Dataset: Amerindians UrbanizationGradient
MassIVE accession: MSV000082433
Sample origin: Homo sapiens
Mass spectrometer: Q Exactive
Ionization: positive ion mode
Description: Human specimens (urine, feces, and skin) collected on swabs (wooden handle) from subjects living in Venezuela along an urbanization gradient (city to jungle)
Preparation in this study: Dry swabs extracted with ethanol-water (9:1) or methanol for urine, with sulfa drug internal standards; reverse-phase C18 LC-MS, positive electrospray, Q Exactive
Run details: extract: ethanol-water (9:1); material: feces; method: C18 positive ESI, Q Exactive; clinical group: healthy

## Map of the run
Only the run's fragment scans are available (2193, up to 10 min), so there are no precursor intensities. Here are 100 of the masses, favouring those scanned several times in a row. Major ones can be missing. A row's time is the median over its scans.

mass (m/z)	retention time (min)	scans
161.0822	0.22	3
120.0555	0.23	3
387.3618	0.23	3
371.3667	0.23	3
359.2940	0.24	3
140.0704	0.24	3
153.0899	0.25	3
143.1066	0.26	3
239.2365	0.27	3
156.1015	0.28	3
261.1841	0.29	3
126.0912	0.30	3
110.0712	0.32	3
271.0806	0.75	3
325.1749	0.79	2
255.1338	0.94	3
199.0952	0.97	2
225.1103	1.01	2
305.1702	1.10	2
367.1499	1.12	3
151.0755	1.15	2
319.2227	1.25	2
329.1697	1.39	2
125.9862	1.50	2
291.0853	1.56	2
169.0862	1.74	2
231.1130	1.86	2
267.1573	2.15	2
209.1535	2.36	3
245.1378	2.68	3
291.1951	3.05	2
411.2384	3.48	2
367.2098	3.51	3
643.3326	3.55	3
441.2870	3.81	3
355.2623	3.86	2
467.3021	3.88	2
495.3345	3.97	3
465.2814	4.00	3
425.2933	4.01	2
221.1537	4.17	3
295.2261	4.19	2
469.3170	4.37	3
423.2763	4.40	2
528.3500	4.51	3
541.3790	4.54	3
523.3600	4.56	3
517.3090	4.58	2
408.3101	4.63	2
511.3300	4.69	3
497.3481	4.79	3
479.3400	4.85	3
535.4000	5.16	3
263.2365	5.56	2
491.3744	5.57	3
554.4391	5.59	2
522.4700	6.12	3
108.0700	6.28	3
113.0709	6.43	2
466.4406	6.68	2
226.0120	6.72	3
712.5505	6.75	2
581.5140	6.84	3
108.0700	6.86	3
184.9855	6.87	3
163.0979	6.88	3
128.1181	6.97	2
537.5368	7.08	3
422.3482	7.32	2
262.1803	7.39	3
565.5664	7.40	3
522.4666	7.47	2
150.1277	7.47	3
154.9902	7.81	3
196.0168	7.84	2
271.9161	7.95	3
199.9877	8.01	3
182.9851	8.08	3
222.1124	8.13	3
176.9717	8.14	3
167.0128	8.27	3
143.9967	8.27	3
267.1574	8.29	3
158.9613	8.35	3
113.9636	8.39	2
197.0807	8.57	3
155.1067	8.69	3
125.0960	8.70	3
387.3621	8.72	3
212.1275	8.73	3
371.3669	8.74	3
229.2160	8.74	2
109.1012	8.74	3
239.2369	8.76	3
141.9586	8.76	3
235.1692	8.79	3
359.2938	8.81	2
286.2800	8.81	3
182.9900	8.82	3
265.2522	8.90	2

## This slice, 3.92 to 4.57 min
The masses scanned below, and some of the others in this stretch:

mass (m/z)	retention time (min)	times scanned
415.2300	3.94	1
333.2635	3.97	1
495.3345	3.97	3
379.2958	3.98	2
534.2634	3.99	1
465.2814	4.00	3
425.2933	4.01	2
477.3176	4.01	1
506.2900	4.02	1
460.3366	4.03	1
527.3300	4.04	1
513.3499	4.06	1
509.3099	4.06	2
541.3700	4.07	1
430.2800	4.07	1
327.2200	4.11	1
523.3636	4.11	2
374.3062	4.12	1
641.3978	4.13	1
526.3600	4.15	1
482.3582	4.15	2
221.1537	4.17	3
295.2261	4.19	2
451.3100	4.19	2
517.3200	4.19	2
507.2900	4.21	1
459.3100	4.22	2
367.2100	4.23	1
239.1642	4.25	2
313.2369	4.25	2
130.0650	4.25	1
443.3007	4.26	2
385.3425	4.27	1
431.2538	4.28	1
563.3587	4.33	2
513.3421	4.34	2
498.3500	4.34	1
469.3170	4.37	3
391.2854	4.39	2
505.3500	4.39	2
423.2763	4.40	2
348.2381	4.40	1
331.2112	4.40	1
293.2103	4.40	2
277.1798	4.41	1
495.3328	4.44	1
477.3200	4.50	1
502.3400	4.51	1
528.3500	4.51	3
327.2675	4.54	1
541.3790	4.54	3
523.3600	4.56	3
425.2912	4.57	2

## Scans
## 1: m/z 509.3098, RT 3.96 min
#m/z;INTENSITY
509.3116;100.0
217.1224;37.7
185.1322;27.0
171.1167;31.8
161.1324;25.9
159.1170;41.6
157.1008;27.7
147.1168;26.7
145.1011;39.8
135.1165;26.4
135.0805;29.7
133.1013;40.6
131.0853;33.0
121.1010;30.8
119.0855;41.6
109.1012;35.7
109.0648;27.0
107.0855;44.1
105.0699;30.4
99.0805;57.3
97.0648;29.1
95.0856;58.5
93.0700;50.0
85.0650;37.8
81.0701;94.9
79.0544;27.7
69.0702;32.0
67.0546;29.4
Fragments with one fitting formula: 171.1167 C13H15+, 161.1324 C12H17+, 159.1170 C12H15+, 157.1008 C12H13+, 147.1168 C11H15+, 145.1011 C11H13+, 131.0853 C10H11+, 119.0855 C9H11+, 109.1012 C8H13+, 107.0855 C8H11+, 105.0699 C8H9+, 95.0856 C7H11+, 93.0700 C7H9+, 81.0701 C6H9+, 79.0544 C6H7+, 69.0702 C5H9+, 67.0546 C5H7+. No confident formula. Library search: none.

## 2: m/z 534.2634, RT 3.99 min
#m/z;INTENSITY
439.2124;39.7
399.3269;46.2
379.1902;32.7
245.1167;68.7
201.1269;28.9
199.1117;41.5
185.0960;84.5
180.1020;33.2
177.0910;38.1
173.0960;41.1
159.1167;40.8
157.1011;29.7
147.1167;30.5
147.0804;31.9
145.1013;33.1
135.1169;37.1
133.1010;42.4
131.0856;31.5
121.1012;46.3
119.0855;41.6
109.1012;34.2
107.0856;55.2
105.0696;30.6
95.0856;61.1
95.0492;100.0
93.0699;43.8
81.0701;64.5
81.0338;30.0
Fragments with one fitting formula: 159.1167 C12H15+, 157.1011 C12H13+, 147.1167 C11H15+, 145.1013 C11H13+, 131.0856 C10H11+, 119.0855 C9H11+, 109.1012 C8H13+, 107.0856 C8H11+, 105.0696 C8H9+, 95.0856 C7H11+, 93.0699 C7H9+, 81.0701 C6H9+. Candidate ion formulas, none certain: C35H36NO4+ 0.16. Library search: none.

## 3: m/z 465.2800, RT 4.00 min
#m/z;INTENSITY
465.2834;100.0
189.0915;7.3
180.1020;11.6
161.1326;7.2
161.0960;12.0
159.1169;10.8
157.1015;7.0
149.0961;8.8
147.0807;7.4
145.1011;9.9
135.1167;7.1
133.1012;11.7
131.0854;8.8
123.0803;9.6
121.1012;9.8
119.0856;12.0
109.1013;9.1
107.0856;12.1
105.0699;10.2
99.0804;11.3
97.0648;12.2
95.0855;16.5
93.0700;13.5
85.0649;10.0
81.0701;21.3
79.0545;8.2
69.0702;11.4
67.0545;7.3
Tentative composition C24H42NaO7+. Another ion of the same compound would help confirm this. Estimated probability 0.56.
Peaks: 465.2834 C24H42NaO7+ (precursor); 189.0915 C12H13O2+; 161.1326 C12H17+; 161.0960 C11H13O+; 159.1169 C12H15+; 157.1015 C12H13+; 149.0961 C10H13O+; 147.0807 C10H11O+; 145.1011 C11H13+; 131.0854 C10H11+; 123.0803 C8H11O+; 119.0856 C9H11+; 109.1013 C8H13+; 107.0856 C8H11+; 105.0699 C8H9+; 99.0804 C6H11O+; 97.0648 C6H9O+; 95.0855 C7H11+; 93.0700 C7H9+; 85.0649 C5H9O+; 81.0701 C6H9+; 79.0545 C6H7+; 69.0702 C5H9+; 67.0545 C5H7+

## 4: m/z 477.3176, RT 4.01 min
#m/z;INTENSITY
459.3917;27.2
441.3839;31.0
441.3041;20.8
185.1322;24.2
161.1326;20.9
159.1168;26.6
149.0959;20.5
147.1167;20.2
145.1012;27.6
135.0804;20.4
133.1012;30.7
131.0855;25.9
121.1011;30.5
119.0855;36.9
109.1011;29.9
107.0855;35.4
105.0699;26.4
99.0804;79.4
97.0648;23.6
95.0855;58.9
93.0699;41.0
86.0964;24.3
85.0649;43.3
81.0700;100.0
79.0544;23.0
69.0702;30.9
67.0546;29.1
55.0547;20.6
Fragments with one fitting formula: 161.1326 C12H17+, 159.1168 C12H15+, 147.1167 C11H15+, 145.1012 C11H13+, 131.0855 C10H11+, 119.0855 C9H11+, 109.1011 C8H13+, 107.0855 C8H11+, 105.0699 C8H9+, 95.0855 C7H11+, 93.0699 C7H9+, 86.0964 C5H12N+, 81.0700 C6H9+, 79.0544 C6H7+, 69.0702 C5H9+, 67.0546 C5H7+, 55.0547 C4H7+. Possible markers: 86.0964 (leucine or isoleucine immonium). No confident formula. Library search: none.

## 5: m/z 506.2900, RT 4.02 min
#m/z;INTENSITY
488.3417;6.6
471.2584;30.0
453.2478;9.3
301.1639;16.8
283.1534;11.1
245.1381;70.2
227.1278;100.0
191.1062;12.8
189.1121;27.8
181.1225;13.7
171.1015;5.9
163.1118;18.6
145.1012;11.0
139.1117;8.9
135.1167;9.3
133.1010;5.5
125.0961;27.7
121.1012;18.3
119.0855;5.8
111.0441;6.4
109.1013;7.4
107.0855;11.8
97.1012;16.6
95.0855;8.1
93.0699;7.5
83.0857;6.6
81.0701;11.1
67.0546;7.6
Fragments with one fitting formula: 145.1012 C11H13+, 119.0855 C9H11+, 109.1013 C8H13+, 107.0855 C8H11+, 97.1012 C7H13+, 95.0855 C7H11+, 93.0699 C7H9+, 83.0857 C6H11+, 81.0701 C6H9+, 67.0546 C5H7+. Candidate ion formulas, none certain: C28H44NO5S+ 0.21. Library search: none.

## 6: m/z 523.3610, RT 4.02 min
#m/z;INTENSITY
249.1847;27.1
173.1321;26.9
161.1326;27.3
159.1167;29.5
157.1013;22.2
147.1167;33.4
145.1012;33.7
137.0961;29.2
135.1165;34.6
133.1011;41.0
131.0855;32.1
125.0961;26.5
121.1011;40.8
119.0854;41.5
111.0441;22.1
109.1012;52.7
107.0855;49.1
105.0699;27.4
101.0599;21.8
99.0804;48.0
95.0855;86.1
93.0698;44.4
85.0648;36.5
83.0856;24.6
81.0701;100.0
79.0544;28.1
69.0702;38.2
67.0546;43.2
Tentative composition C30H51O7+. Another ion of the same compound would help confirm this. Estimated probability 0.57.
Peaks: 249.1847 C16H25O2+; 173.1321 C13H17+; 161.1326 C12H17+; 159.1167 C12H15+; 157.1013 C12H13+; 147.1167 C11H15+; 145.1012 C11H13+; 137.0961 C9H13O+; 131.0855 C10H11+; 125.0961 C8H13O+; 119.0854 C9H11+; 111.0441 C6H7O2+; 109.1012 C8H13+; 107.0855 C8H11+; 105.0699 C8H9+; 101.0599 C5H9O2+; 99.0804 C6H11O+; 95.0855 C7H11+; 93.0698 C7H9+; 85.0648 C5H9O+; 83.0856 C6H11+; 81.0701 C6H9+; 79.0544 C6H7+; 69.0702 C5H9+; 67.0546 C5H7+

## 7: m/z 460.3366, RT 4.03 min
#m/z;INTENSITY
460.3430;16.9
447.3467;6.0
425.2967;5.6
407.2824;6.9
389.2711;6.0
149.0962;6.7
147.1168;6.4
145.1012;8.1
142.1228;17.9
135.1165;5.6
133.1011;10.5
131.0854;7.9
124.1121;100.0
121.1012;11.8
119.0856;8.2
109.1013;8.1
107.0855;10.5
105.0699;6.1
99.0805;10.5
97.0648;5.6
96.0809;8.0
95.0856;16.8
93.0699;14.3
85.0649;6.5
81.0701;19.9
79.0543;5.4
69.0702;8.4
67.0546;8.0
Fragments with one fitting formula: 147.1168 C11H15+, 145.1012 C11H13+, 131.0854 C10H11+, 124.1121 C8H14N+, 119.0856 C9H11+, 109.1013 C8H13+, 107.0855 C8H11+, 105.0699 C8H9+, 96.0809 C6H10N+, 95.0856 C7H11+, 93.0699 C7H9+, 81.0701 C6H9+, 79.0543 C6H7+, 69.0702 C5H9+, 67.0546 C5H7+. No confident formula. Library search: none.

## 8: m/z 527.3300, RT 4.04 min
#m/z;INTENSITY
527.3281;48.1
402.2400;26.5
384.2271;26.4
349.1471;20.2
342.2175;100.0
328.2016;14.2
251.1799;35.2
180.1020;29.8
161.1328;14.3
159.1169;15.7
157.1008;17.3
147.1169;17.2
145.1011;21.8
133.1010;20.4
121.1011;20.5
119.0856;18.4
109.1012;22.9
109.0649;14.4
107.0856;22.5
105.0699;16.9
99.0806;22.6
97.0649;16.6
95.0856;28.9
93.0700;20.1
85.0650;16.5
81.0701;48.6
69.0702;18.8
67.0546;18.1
Fragments with one fitting formula: 161.1328 C12H17+, 159.1169 C12H15+, 157.1008 C12H13+, 147.1169 C11H15+, 145.1011 C11H13+, 119.0856 C9H11+, 109.1012 C8H13+, 107.0856 C8H11+, 105.0699 C8H9+, 95.0856 C7H11+, 93.0700 C7H9+, 81.0701 C6H9+, 69.0702 C5H9+, 67.0546 C5H7+. No confident formula. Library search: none.

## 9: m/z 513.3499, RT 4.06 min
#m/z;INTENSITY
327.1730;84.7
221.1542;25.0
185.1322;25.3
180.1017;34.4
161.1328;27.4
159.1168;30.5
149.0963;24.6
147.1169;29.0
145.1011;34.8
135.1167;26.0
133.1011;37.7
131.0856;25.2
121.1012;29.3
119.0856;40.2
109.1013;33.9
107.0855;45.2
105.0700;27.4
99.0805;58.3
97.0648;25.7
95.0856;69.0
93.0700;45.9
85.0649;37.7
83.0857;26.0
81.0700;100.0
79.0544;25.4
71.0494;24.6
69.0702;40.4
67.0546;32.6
Fragments with one fitting formula: 161.1328 C12H17+, 159.1168 C12H15+, 147.1169 C11H15+, 145.1011 C11H13+, 131.0856 C10H11+, 119.0856 C9H11+, 109.1013 C8H13+, 107.0855 C8H11+, 105.0700 C8H9+, 95.0856 C7H11+, 93.0700 C7H9+, 83.0857 C6H11+, 81.0700 C6H9+, 79.0544 C6H7+, 69.0702 C5H9+, 67.0546 C5H7+. No confident formula. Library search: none.

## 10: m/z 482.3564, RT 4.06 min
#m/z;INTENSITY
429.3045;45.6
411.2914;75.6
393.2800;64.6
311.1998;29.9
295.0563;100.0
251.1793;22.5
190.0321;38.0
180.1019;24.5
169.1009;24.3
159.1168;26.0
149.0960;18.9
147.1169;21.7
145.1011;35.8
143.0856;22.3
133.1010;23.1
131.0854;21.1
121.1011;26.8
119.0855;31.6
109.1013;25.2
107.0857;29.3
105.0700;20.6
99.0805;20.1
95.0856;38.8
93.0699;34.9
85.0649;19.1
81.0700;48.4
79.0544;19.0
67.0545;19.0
Fragments with one fitting formula: 169.1009 C13H13+, 159.1168 C12H15+, 147.1169 C11H15+, 145.1011 C11H13+, 143.0856 C11H11+, 131.0854 C10H11+, 119.0855 C9H11+, 109.1013 C8H13+, 107.0857 C8H11+, 105.0700 C8H9+, 95.0856 C7H11+, 93.0699 C7H9+, 81.0700 C6H9+, 79.0544 C6H7+, 67.0545 C5H7+. No confident formula. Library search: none.

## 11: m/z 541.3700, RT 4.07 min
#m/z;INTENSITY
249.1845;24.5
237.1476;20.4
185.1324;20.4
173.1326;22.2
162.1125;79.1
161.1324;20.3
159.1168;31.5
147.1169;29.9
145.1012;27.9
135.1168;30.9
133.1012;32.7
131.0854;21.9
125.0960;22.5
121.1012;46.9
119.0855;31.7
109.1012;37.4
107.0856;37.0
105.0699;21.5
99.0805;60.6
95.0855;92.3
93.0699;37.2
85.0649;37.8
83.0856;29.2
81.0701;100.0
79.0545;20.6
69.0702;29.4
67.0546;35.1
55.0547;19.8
Fragments with one fitting formula: 173.1326 C13H17+, 161.1324 C12H17+, 159.1168 C12H15+, 147.1169 C11H15+, 145.1012 C11H13+, 131.0854 C10H11+, 119.0855 C9H11+, 109.1012 C8H13+, 107.0856 C8H11+, 105.0699 C8H9+, 95.0855 C7H11+, 93.0699 C7H9+, 83.0856 C6H11+, 81.0701 C6H9+, 79.0545 C6H7+, 69.0702 C5H9+, 67.0546 C5H7+, 55.0547 C4H7+. No confident formula. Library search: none.

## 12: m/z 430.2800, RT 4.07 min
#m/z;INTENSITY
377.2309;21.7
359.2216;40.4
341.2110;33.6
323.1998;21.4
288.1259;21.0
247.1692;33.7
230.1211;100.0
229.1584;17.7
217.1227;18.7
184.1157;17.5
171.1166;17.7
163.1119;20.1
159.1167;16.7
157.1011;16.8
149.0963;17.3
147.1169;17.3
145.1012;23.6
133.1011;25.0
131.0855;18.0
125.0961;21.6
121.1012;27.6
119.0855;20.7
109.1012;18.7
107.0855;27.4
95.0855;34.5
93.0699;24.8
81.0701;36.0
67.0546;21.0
Ion C22H40NO7+, likely [M+NH4]+ of C22H36O7; structure open. Estimated probability 0.91.
Peaks: 377.2309 C22H33O5+ (2 H2O + NH3 lost); 359.2216 C22H31O4+; 341.2110 C22H29O3+; 229.1584 C16H21O+; 217.1227 C14H17O2+; 171.1166 C13H15+; 163.1119 C11H15O+; 159.1167 C12H15+; 157.1011 C12H13+; 149.0963 C10H13O+; 147.1169 C11H15+; 145.1012 C11H13+; 131.0855 C10H11+; 125.0961 C8H13O+; 119.0855 C9H11+; 109.1012 C8H13+; 107.0855 C8H11+; 95.0855 C7H11+; 93.0699 C7H9+; 81.0701 C6H9+; 67.0546 C5H7+

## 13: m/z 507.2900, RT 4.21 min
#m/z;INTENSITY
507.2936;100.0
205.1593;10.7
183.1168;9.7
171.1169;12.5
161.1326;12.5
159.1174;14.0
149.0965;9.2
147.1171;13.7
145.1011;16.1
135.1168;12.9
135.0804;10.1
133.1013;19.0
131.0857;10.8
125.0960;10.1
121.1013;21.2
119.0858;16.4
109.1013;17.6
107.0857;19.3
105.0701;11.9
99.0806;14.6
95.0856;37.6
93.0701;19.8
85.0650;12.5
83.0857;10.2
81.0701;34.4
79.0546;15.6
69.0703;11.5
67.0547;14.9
Tentative composition C26H44NaO8+. Estimated probability 0.53.
Peaks: 507.2936 C26H44NaO8+ (precursor); 205.1593 C14H21O+; 183.1168 C14H15+; 171.1169 C13H15+; 161.1326 C12H17+; 159.1174 C12H15+; 149.0965 C10H13O+; 147.1171 C11H15+; 145.1011 C11H13+; 135.0804 C9H11O+; 131.0857 C10H11+; 125.0960 C8H13O+; 119.0858 C9H11+; 109.1013 C8H13+; 107.0857 C8H11+; 105.0701 C8H9+; 99.0806 C6H11O+; 95.0856 C7H11+; 93.0701 C7H9+; 85.0650 C5H9O+; 83.0857 C6H11+; 81.0701 C6H9+; 79.0546 C6H7+; 69.0703 C5H9+; 67.0547 C5H7+

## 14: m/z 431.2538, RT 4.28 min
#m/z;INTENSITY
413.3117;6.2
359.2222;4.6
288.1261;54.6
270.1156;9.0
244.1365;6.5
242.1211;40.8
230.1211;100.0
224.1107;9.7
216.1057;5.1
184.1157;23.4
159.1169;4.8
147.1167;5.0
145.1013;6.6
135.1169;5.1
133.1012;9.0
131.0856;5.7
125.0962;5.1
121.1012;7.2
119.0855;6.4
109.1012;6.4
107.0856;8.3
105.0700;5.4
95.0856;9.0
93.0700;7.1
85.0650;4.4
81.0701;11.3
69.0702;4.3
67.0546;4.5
Fragments with one fitting formula: 145.1013 C11H13+, 131.0856 C10H11+, 119.0855 C9H11+, 109.1012 C8H13+, 107.0856 C8H11+, 105.0700 C8H9+, 95.0856 C7H11+, 93.0700 C7H9+, 81.0701 C6H9+. No confident formula. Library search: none.

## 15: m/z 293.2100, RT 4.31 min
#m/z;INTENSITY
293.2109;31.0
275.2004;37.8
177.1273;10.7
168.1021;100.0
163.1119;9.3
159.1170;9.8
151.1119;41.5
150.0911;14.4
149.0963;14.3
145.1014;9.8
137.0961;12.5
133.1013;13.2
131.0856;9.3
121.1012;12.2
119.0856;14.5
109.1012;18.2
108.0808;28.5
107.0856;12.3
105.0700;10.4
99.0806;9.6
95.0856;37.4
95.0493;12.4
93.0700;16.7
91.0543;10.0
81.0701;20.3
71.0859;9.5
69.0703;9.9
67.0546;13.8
The ion is C18H29O3+. Estimated probability 1.00. Likely class: Fatty Acyls.
Peaks: 293.2109 C18H29O3+ (precursor); 275.2004 C18H27O2+ (H2O lost); 177.1273 C12H17O+ (C6H12O2 lost); 163.1119 C11H15O+ (C7H14O2 lost); 159.1170 C12H15+ (C6H14O3 lost); 151.1119 C10H15O+ (C8H14O2 lost); 149.0963 C10H13O+ (C8H16O2 lost); 145.1014 C11H13+ (C7H16O3 lost); 137.0961 C9H13O+ (C9H16O2 lost); 131.0856 C10H11+ (C8H18O3 lost); 119.0856 C9H11+ (C9H18O3 lost); 109.1012 C8H13+ (C10H16O3 lost); 107.0856 C8H11+ (C10H18O3 lost); 105.0700 C8H9+ (C10H20O3 lost); 99.0806 C6H11O+ (C12H18O2 lost); 95.0856 C7H11+ (C11H18O3 lost); 95.0493 C6H7O+ (C12H22O2 lost); 93.0700 C7H9+; 91.0543 C7H7+; 81.0701 C6H9+; 71.0859 C5H11+; 69.0703 C5H9+; 67.0546 C5H7+

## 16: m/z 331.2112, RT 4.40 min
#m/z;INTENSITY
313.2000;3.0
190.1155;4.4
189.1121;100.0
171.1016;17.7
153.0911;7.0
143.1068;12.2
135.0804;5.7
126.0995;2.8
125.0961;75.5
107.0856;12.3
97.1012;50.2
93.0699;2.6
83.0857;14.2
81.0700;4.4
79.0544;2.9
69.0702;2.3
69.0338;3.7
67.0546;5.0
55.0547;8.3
Ion C17H31O6+, likely [M+H]+ of C17H30O6; structure open. Estimated probability 0.98.
Ranked candidates for C17H30O6 [M+H]+: O=C(O)CCCCCCCOC(=O)CCCCCCCC(=O)O (in silico), p=0.10; other, p=0.90
Peaks: 189.1121 C9H17O4+ (C8H14O2 lost); 171.1016 C9H15O3+ (C8H16O3 lost); 153.0911 C9H13O2+ (C8H18O4 lost); 143.1068 C8H15O2+ (C9H16O4 lost); 135.0804 C9H11O+; 125.0961 C8H13O+; 107.0856 C8H11+; 97.1012 C7H13+; 83.0857 C6H11+; 81.0700 C6H9+; 67.0546 C5H7+; 55.0547 C4H7+

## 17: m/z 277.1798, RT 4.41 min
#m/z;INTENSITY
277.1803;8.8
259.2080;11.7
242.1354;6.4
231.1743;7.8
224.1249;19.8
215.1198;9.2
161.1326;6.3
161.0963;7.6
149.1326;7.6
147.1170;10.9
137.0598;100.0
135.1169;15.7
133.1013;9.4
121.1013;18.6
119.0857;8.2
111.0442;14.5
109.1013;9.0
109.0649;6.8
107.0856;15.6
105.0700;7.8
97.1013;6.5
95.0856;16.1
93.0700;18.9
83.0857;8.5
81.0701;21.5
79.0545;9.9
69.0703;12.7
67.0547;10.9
The ion is C17H25O3+. May be an in-source fragment. Estimated probability 1.00.
Peaks: 277.1803 C17H25O3+ (precursor); 231.1743 C16H23O+ (CH2O2 lost); 161.1326 C12H17+ (C5H8O3 lost); 161.0963 C11H13O+ (C6H12O2 lost); 149.1326 C11H17+ (C6H8O3 lost); 147.1170 C11H15+ (C6H10O3 lost); 137.0598 C8H9O2+ (C9H16O lost); 119.0857 C9H11+ (C8H14O3 lost); 111.0442 C6H7O2+ (C11H18O lost); 109.1013 C8H13+ (C9H12O3 lost); 109.0649 C7H9O+ (C10H16O2 lost); 107.0856 C8H11+ (C9H14O3 lost); 105.0700 C8H9+ (C9H16O3 lost); 97.1013 C7H13+ (C10H12O3 lost); 95.0856 C7H11+ (C10H14O3 lost); 93.0700 C7H9+ (C10H16O3 lost); 83.0857 C6H11+ (C11H14O3 lost); 81.0701 C6H9+ (C11H16O3 lost); 79.0545 C6H7+ (C11H18O3 lost); 69.0703 C5H9+; 67.0547 C5H7+

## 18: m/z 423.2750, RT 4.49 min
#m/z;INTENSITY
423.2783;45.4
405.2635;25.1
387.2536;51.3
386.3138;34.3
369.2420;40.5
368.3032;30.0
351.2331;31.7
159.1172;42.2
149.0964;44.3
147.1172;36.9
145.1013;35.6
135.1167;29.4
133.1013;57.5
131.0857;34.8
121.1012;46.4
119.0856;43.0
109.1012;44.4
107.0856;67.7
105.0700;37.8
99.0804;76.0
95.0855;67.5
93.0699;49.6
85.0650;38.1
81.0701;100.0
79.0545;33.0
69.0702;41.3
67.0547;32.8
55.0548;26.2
Losses from the precursor: H2O to 405.2635, 2 H2O to 387.2536, 3 H2O to 369.2420. Fragments with one fitting formula: 159.1172 C12H15+, 147.1172 C11H15+, 145.1013 C11H13+, 131.0857 C10H11+, 119.0856 C9H11+, 109.1012 C8H13+, 107.0856 C8H11+, 105.0700 C8H9+, 95.0855 C7H11+, 93.0699 C7H9+, 81.0701 C6H9+, 79.0545 C6H7+, 69.0702 C5H9+, 67.0547 C5H7+, 55.0548 C4H7+. Candidate ion formulas, none certain: C25H35N4O2+ 0.18. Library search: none.

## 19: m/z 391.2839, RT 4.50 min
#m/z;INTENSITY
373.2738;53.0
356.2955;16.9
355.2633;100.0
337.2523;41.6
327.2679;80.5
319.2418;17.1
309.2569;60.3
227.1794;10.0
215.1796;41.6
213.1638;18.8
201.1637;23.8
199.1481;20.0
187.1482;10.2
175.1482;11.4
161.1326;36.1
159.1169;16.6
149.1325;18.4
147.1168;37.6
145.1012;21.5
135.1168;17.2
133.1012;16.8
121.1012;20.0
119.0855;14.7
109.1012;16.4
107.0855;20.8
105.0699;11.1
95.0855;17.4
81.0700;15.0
[M+H]+ of 12-Ketolithocholic acid (C24H38O4); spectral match. CC(CCC(=O)O)C1CCC2C3CCC4CC(O)CCC4(C)C3CC(=O)C12C. (Steroids and steroid derivatives).
Peaks: 373.2738 C24H37O3+ (H2O lost); 355.2633 C24H35O2+ (2 H2O lost); 337.2523 C24H33O+ (3 H2O lost); 327.2679 C23H35O+ (CH2O2 + H2O lost); 319.2418 C24H31+; 309.2569 C23H33+; 227.1794 C17H23+ (C7H16O4 lost); 215.1796 C16H23+ (C8H16O4 lost); 213.1638 C16H21+ (C8H18O4 lost); 201.1637 C15H21+ (C9H18O4 lost); 199.1481 C15H19+ (C9H20O4 lost); 187.1482 C14H19+; 175.1482 C13H19+; 161.1326 C12H17+; 159.1169 C12H15+; 149.1325 C11H17+; 147.1168 C11H15+; 145.1012 C11H13+; 119.0855 C9H11+; 109.1012 C8H13+; 107.0855 C8H11+; 105.0699 C8H9+; 95.0855 C7H11+

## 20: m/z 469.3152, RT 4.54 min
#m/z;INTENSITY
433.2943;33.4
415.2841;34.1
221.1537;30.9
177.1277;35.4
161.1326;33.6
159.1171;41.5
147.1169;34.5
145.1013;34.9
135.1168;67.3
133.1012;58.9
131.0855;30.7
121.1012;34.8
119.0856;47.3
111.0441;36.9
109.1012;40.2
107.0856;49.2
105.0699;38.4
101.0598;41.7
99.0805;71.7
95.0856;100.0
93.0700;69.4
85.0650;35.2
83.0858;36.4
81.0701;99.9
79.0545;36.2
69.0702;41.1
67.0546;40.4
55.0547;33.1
Tentative composition C26H45O7+. Another ion of the same compound would help confirm this. Estimated probability 0.61.
Peaks: 433.2943 C26H41O5+ (2 H2O lost); 415.2841 C26H39O4+ (3 H2O lost); 221.1537 C14H21O2+; 177.1277 C12H17O+; 161.1326 C12H17+; 159.1171 C12H15+; 147.1169 C11H15+; 145.1013 C11H13+; 131.0855 C10H11+; 119.0856 C9H11+; 111.0441 C6H7O2+; 109.1012 C8H13+; 107.0856 C8H11+; 105.0699 C8H9+; 101.0598 C5H9O2+; 99.0805 C6H11O+; 95.0856 C7H11+; 93.0700 C7H9+; 85.0650 C5H9O+; 83.0858 C6H11+; 81.0701 C6H9+; 79.0545 C6H7+; 69.0702 C5H9+; 67.0546 C5H7+; 55.0547 C4H7+

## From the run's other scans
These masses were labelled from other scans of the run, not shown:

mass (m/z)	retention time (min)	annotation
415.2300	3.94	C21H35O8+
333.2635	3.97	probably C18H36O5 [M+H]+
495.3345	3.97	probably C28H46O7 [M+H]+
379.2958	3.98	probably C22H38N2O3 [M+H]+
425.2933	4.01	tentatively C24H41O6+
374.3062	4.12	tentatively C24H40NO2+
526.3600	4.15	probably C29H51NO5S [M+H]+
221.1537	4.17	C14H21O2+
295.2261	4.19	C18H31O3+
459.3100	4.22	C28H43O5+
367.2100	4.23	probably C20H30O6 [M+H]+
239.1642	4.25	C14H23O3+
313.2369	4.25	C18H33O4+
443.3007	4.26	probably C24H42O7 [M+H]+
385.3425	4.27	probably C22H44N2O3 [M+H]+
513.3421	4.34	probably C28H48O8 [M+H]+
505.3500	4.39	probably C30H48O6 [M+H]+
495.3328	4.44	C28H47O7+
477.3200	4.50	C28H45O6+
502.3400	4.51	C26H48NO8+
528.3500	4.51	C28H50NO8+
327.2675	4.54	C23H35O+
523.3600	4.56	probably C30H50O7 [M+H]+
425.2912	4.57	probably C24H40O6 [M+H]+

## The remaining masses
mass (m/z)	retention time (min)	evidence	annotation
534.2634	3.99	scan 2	unknown
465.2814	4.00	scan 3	tentatively C24H42NaO7+
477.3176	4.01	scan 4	unknown
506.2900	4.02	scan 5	unknown
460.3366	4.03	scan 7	unknown
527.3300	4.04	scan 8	unknown
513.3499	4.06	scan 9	unknown
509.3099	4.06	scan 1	unknown
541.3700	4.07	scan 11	unknown
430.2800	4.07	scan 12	probably C22H36O7 [M+NH4]+
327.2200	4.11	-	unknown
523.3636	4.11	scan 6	tentatively C30H51O7+
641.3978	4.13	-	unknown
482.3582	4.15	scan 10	unknown
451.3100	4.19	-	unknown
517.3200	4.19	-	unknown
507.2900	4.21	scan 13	tentatively C26H44NaO8+
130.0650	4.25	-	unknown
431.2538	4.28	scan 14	unknown
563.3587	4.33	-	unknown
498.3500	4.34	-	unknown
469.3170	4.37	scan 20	tentatively C26H45O7+
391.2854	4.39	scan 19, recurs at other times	putatively 12-Ketolithocholic acid, C24H38O4 [M+H]+ (perhaps background, or a peak's tail)
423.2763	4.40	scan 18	unknown
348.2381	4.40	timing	probably [M+NH4]+ of the molecule that gives 331.2112 (C17H30O6)
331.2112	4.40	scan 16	probably C17H30O6 [M+H]+
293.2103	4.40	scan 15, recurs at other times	C18H29O3+ (perhaps background, or a peak's tail)
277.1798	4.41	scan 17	C17H25O3+
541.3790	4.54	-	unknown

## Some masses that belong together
- At 4.40 min, 2 masses probably come from one molecule, C17H30O6: 331.2112 [M+H]+ and 348.2381 [M+NH4]+.